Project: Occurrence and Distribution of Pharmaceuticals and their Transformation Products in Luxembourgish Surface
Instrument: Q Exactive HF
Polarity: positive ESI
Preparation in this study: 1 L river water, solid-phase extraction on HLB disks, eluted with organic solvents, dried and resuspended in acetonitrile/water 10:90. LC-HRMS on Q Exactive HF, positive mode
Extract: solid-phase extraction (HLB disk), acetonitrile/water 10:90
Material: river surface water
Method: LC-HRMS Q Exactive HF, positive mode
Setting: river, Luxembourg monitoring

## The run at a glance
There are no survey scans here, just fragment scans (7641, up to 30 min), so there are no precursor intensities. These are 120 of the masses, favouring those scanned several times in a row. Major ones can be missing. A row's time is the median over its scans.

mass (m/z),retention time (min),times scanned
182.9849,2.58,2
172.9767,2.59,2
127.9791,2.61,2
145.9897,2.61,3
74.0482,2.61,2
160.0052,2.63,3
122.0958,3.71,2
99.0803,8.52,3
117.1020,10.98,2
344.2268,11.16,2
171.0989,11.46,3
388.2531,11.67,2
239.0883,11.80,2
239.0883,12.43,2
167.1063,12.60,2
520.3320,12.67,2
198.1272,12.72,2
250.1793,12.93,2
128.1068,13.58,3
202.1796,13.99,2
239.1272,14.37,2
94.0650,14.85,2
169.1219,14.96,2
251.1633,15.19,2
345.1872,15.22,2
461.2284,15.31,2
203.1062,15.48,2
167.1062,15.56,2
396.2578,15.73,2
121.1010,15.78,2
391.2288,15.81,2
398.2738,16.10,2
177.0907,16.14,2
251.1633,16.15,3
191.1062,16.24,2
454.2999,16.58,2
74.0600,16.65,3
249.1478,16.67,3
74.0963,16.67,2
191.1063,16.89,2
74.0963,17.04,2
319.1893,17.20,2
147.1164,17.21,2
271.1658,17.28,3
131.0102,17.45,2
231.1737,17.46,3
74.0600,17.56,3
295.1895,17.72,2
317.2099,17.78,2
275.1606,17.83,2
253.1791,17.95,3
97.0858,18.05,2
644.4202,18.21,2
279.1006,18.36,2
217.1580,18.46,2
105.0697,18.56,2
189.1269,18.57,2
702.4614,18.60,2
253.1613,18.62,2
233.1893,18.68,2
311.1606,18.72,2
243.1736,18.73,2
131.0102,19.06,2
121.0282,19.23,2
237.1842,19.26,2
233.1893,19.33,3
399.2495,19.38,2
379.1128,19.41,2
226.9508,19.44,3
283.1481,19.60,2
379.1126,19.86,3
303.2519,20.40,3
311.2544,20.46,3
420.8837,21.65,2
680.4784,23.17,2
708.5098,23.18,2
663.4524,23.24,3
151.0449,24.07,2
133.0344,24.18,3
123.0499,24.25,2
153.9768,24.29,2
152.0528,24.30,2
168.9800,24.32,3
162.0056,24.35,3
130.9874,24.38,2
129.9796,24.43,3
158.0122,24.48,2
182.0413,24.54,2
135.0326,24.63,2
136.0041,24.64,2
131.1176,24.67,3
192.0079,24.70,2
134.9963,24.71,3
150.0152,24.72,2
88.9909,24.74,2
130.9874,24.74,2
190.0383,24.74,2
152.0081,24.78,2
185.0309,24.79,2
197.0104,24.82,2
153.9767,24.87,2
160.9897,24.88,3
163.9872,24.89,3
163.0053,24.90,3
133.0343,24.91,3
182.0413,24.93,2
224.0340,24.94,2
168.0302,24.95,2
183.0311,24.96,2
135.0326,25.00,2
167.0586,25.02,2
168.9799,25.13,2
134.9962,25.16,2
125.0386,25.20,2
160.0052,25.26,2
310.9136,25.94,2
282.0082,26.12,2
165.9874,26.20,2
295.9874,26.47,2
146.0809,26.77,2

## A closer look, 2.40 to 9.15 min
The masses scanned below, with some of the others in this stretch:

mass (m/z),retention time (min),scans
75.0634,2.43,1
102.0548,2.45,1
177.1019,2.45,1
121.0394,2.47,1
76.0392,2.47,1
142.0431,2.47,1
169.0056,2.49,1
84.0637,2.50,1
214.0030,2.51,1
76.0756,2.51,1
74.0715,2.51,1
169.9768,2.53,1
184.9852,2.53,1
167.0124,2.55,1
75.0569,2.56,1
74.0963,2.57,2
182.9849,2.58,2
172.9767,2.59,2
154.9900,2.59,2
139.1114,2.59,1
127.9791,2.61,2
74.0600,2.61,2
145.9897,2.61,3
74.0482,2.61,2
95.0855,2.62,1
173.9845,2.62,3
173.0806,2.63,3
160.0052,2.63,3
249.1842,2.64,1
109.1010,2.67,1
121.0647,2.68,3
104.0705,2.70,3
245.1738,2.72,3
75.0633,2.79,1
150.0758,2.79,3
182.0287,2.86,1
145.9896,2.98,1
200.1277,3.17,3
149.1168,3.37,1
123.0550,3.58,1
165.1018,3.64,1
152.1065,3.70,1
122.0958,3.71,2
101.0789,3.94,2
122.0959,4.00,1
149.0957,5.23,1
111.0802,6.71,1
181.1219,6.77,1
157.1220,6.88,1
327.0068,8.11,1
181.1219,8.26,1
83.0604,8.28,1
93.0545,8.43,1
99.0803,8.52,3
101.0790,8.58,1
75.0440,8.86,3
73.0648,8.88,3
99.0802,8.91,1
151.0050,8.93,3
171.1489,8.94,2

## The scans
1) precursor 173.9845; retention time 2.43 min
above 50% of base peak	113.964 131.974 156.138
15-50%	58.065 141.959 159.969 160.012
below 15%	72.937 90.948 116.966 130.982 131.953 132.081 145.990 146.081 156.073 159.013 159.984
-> Likely iron adduct ion: FeC4H8NO3+.

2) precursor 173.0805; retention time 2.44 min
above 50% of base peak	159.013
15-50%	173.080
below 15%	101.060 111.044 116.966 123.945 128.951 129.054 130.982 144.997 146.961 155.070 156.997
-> Tentative composition C8H13O4+. May be an in-source fragment. Some main peaks are unassigned, so the spectrum may be mixed.

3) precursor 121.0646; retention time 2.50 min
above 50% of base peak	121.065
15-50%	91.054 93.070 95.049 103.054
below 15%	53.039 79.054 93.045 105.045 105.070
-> The ion is C8H9O+.
Peaks:
  121.065 C8H9O+ precursor
  103.054 C8H7+ loss of H2O
  95.049 C6H7O+ loss of C2H2
  93.070 C7H9+ loss of CO
  91.054 C7H7+ loss of CH2O
  79.054 C6H7+ loss of C2H2O
  53.039 C4H5+ loss of C4H4O

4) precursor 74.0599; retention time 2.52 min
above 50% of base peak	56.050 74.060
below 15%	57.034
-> Tentative composition C3H8NO+. May be an in-source fragment.
Peaks:
  74.060 C3H8NO+ precursor
  57.034 C3H5O+ loss of NH3
  56.050 C3H6N+ loss of H2O

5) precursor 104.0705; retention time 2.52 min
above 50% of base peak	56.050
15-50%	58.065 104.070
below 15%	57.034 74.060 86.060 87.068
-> The ion is C4H10NO2+.
Peaks:
  104.070 C4H10NO2+ precursor
  86.060 C4H8NO+ loss of H2O
  74.060 C3H8NO+ loss of CH2O
  58.065 C3H8N+ loss of CH2O2
  57.034 C3H5O+ loss of CH5NO
  56.050 C3H6N+ loss of CH4O2

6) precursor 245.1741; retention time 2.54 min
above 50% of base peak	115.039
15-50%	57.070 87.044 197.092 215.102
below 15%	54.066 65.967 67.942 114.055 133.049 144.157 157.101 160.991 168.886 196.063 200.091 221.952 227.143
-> Tentative composition C13H25O4+.
Peaks:
  157.101 C12H13+
  133.049 C5H9O4+
  115.039 C5H7O3+
  87.044 C4H7O2+
  57.070 C4H9+

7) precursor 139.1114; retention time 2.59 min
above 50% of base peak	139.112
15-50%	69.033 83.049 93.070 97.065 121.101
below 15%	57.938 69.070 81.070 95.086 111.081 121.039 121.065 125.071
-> The ion is C9H15O+.
Peaks:
  139.112 C9H15O+ precursor
  121.101 C9H13+ loss of H2O
  111.081 C7H11O+ loss of C2H4
  97.065 C6H9O+ loss of C3H6
  95.086 C7H11+ loss of C2H4O
  93.070 C7H9+ loss of C2H6O
  83.049 C5H7O+ loss of C4H8
  81.070 C6H9+ loss of C3H6O
  69.070 C5H9+ loss of C4H6O
  69.033 C4H5O+ loss of C5H10
Ranked candidates for C9H14O [M+H]+:
  Isophorone, CC1=CC(=O)CC(C)(C)C1 0.33
  something else 0.67

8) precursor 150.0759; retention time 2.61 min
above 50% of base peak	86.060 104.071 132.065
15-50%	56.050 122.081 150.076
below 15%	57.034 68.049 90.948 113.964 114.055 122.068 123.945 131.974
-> C5H12NO4+; most likely C5H11NO4 as [M+H]+. No structure assigned.
Peaks:
  150.076 C5H12NO4+ precursor
  132.065 C5H10NO3+ loss of H2O
  122.081 C4H12NO3+ loss of CO
  104.071 C4H10NO2+ loss of CH2O2
  86.060 C4H8NO+ loss of CH2O2 + H2O
  68.049 C4H6N+
  57.034 C3H5O+ loss of C2H7NO3
  56.050 C3H6N+ loss of C2H6O4
Ranked candidates for C5H11NO4 [M+H]+:
  N-[1,3-dihydroxy-2-(hydroxymethyl)propan-2-yl]formamide, O=CNC(CO)(CO)CO 0.23
  N-(2,3,4-trihydroxybutyl)formamide, O=CNCC(O)C(O)CO 0.06
  something else 0.71

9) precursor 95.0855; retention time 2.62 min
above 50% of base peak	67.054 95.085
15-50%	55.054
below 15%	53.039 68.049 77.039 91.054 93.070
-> The ion is C7H11+.
Peaks:
  95.085 C7H11+ precursor
  67.054 C5H7+ loss of C2H4
  55.054 C4H7+ loss of C3H4
  53.039 C4H5+ loss of C3H6

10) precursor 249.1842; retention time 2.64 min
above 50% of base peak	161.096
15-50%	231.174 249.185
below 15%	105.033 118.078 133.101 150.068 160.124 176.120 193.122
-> Tentative composition C16H25O2+.
Peaks:
  249.185 C16H25O2+ precursor
  231.174 C16H23O+ loss of H2O
  161.096 C11H13O+ loss of C5H12O
  150.068 C9H10O2+•
  105.033 C7H5O+

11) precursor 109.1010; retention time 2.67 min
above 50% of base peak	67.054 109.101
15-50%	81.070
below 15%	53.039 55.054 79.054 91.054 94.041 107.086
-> The ion is C8H13+.
Peaks:
  109.101 C8H13+ precursor
  81.070 C6H9+ loss of C2H4
  79.054 C6H7+ loss of C2H6
  67.054 C5H7+ loss of C3H6
  55.054 C4H7+ loss of C4H6

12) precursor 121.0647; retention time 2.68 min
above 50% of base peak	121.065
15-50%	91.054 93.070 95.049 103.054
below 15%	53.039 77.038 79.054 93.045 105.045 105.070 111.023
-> The ion is C8H9O+.
Peaks:
  121.065 C8H9O+ precursor
  103.054 C8H7+ loss of H2O
  95.049 C6H7O+ loss of C2H2
  93.070 C7H9+ loss of CO
  91.054 C7H7+ loss of CH2O
  79.054 C6H7+ loss of C2H2O
  77.038 C6H5+ loss of C2H4O
  53.039 C4H5+ loss of C4H4O

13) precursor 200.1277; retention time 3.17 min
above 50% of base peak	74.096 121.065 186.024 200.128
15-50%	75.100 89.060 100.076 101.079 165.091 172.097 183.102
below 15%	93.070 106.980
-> The ion is C10H18NO3+.
Peaks:
  200.128 C10H18NO3+ precursor
  183.102 C10H15O3+ loss of NH3
  172.097 C8H14NO3+ loss of C2H4
  165.091 C10H13O2+ loss of H2O + NH3
  121.065 C8H9O+
  93.070 C7H9+
  89.060 C4H9O2+

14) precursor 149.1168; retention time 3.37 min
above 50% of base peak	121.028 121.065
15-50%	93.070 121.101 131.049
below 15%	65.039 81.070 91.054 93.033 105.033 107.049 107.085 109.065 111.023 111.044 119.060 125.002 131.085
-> No formula scored well. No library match.

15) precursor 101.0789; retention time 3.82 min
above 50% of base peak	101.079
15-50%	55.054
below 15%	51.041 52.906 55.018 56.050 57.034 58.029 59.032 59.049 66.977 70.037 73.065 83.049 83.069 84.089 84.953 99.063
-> No formula scored well. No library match.

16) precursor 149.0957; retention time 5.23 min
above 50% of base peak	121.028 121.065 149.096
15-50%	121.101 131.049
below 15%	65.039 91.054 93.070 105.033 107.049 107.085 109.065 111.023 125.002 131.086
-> The ion is C10H13O+.
Peaks:
  149.096 C10H13O+ precursor
  131.086 C10H11+ loss of H2O
  121.101 C9H13+ loss of CO
  121.065 C8H9O+ loss of C2H4
  109.065 C7H9O+ loss of C3H4
  107.085 C8H11+ loss of C2H2O
  107.049 C7H7O+ loss of C3H6
  105.033 C7H5O+ loss of C3H8
  93.070 C7H9+ loss of C3H4O
  91.054 C7H7+ loss of C3H6O
  65.039 C5H5+ loss of C5H8O

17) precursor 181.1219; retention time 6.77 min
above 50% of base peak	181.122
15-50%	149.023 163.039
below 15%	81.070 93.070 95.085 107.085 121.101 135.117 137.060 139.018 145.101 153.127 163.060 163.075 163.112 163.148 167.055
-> The ion is C11H17O2+.

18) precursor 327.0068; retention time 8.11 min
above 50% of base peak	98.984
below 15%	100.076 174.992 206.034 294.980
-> Tentative composition C9H19Cl3O4P+. The call may need more than this one scan.
Peaks:
  294.980 C8H15Cl3O3P+ loss of CH4O

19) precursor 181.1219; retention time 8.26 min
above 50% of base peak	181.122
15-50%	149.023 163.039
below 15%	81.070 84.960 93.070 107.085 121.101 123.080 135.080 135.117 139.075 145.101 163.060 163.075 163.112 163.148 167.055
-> The ion is C11H17O2+.

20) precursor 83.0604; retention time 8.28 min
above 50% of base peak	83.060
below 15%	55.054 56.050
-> C4H7N2+; most likely C4H6N2 as [M+H]+. No structure assigned.

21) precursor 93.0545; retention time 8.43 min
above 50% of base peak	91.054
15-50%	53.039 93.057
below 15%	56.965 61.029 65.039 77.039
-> C3H9O3+; most likely C3H8O3 as [M+H]+. No structure assigned.

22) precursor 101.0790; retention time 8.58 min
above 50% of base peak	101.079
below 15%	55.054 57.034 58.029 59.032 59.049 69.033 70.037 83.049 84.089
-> Mass differences fit CH5N to 70.037. No formula scored well. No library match.

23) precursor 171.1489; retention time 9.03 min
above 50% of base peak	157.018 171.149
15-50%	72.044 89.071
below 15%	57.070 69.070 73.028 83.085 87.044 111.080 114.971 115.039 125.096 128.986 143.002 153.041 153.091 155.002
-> Tentative composition C9H19N2O+.
Peaks:
  171.149 C9H19N2O+ precursor
  125.096 C8H13O+ loss of CH6N2
  89.071 C3H9N2O+ loss of C6H10
  83.085 C6H11+ loss of C3H8N2O
  72.044 C3H6NO+ loss of C6H13N
  57.070 C4H9+

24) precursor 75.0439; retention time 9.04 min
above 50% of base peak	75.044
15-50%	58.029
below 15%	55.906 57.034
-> C3H7O2+; most likely C3H6O2 as [M+H]+. No structure assigned.

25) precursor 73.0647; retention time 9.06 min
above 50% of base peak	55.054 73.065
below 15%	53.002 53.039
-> C4H9O+; most likely C4H8O as [M+H]+. No structure assigned.
Peaks:
  73.065 C4H9O+ precursor
  55.054 C4H7+ loss of H2O
Ranked candidates for C4H8O [M+H]+:
  Butanone, CCC(C)=O 0.47
  2-methylpropanal, CC(C)C=O 0.11
  something else 0.42

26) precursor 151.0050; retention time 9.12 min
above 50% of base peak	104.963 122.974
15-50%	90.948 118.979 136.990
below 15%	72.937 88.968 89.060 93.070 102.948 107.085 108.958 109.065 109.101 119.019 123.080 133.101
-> Reads as inorganic or metal-containing ion.

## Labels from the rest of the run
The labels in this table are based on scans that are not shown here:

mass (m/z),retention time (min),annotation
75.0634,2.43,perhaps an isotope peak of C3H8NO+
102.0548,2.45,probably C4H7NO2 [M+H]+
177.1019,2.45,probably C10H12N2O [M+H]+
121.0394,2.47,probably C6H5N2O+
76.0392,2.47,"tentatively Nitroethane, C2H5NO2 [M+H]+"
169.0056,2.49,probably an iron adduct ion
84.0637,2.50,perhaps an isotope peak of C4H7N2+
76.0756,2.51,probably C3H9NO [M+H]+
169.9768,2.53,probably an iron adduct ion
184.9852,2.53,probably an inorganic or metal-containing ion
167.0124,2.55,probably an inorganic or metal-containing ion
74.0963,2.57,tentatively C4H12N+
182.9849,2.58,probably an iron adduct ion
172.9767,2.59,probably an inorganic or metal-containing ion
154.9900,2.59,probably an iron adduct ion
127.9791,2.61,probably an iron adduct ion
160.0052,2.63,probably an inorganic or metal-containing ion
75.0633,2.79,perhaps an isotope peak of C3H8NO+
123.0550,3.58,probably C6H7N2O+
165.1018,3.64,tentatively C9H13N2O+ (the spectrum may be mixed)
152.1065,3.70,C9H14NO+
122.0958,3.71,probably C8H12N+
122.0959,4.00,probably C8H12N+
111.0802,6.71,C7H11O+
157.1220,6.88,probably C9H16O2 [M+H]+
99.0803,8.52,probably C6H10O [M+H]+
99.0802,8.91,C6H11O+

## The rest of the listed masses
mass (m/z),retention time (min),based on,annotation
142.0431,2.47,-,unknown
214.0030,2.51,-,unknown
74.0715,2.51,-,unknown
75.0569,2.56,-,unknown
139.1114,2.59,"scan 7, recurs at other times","C9H15O+ (perhaps background, or a peak's tail)"
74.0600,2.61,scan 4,tentatively C3H8NO+
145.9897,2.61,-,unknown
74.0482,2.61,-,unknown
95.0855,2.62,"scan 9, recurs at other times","C7H11+ (perhaps background, or a peak's tail)"
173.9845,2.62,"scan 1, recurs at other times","probably an iron adduct ion (perhaps background, or a peak's tail)"
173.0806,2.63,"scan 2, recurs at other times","tentatively C8H13O4+ (the spectrum may be mixed) (perhaps background, or a peak's tail)"
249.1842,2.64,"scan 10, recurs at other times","tentatively C16H25O2+ (perhaps background, or a peak's tail)"
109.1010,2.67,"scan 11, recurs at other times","C8H13+ (perhaps background, or a peak's tail)"
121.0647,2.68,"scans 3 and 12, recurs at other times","C8H9O+ (perhaps background, or a peak's tail)"
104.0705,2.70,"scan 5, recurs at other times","C4H10NO2+ (perhaps background, or a peak's tail)"
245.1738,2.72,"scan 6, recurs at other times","tentatively C13H25O4+ (perhaps background, or a peak's tail)"
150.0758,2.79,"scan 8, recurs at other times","probably C5H11NO4 [M+H]+ (perhaps background, or a peak's tail)"
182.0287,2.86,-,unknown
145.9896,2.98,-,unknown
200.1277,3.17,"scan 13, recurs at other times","C10H18NO3+ (perhaps background, or a peak's tail)"
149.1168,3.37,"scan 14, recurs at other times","unknown (perhaps background, or a peak's tail)"
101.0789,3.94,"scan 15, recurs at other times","unknown (perhaps background, or a peak's tail)"
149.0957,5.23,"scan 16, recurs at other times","C10H13O+ (perhaps background, or a peak's tail)"
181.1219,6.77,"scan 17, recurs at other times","probably C11H17O2+ (perhaps background, or a peak's tail)"
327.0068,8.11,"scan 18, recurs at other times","tentatively C9H19Cl3O4P+ (perhaps background, or a peak's tail)"
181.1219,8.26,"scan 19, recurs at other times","probably C11H17O2+ (perhaps background, or a peak's tail)"
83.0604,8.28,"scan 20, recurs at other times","probably C4H6N2 [M+H]+ (perhaps background, or a peak's tail)"
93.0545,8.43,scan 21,probably C3H8O3 [M+H]+
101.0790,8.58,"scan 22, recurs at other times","unknown (perhaps background, or a peak's tail)"
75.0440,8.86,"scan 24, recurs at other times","probably C3H6O2 [M+H]+ (perhaps background, or a peak's tail)"
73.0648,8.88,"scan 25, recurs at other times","probably C4H8O [M+H]+ (perhaps background, or a peak's tail)"
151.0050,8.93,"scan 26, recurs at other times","probably an inorganic or metal-containing ion (perhaps background, or a peak's tail)"
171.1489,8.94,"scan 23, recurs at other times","tentatively C9H19N2O+ (perhaps background, or a peak's tail)"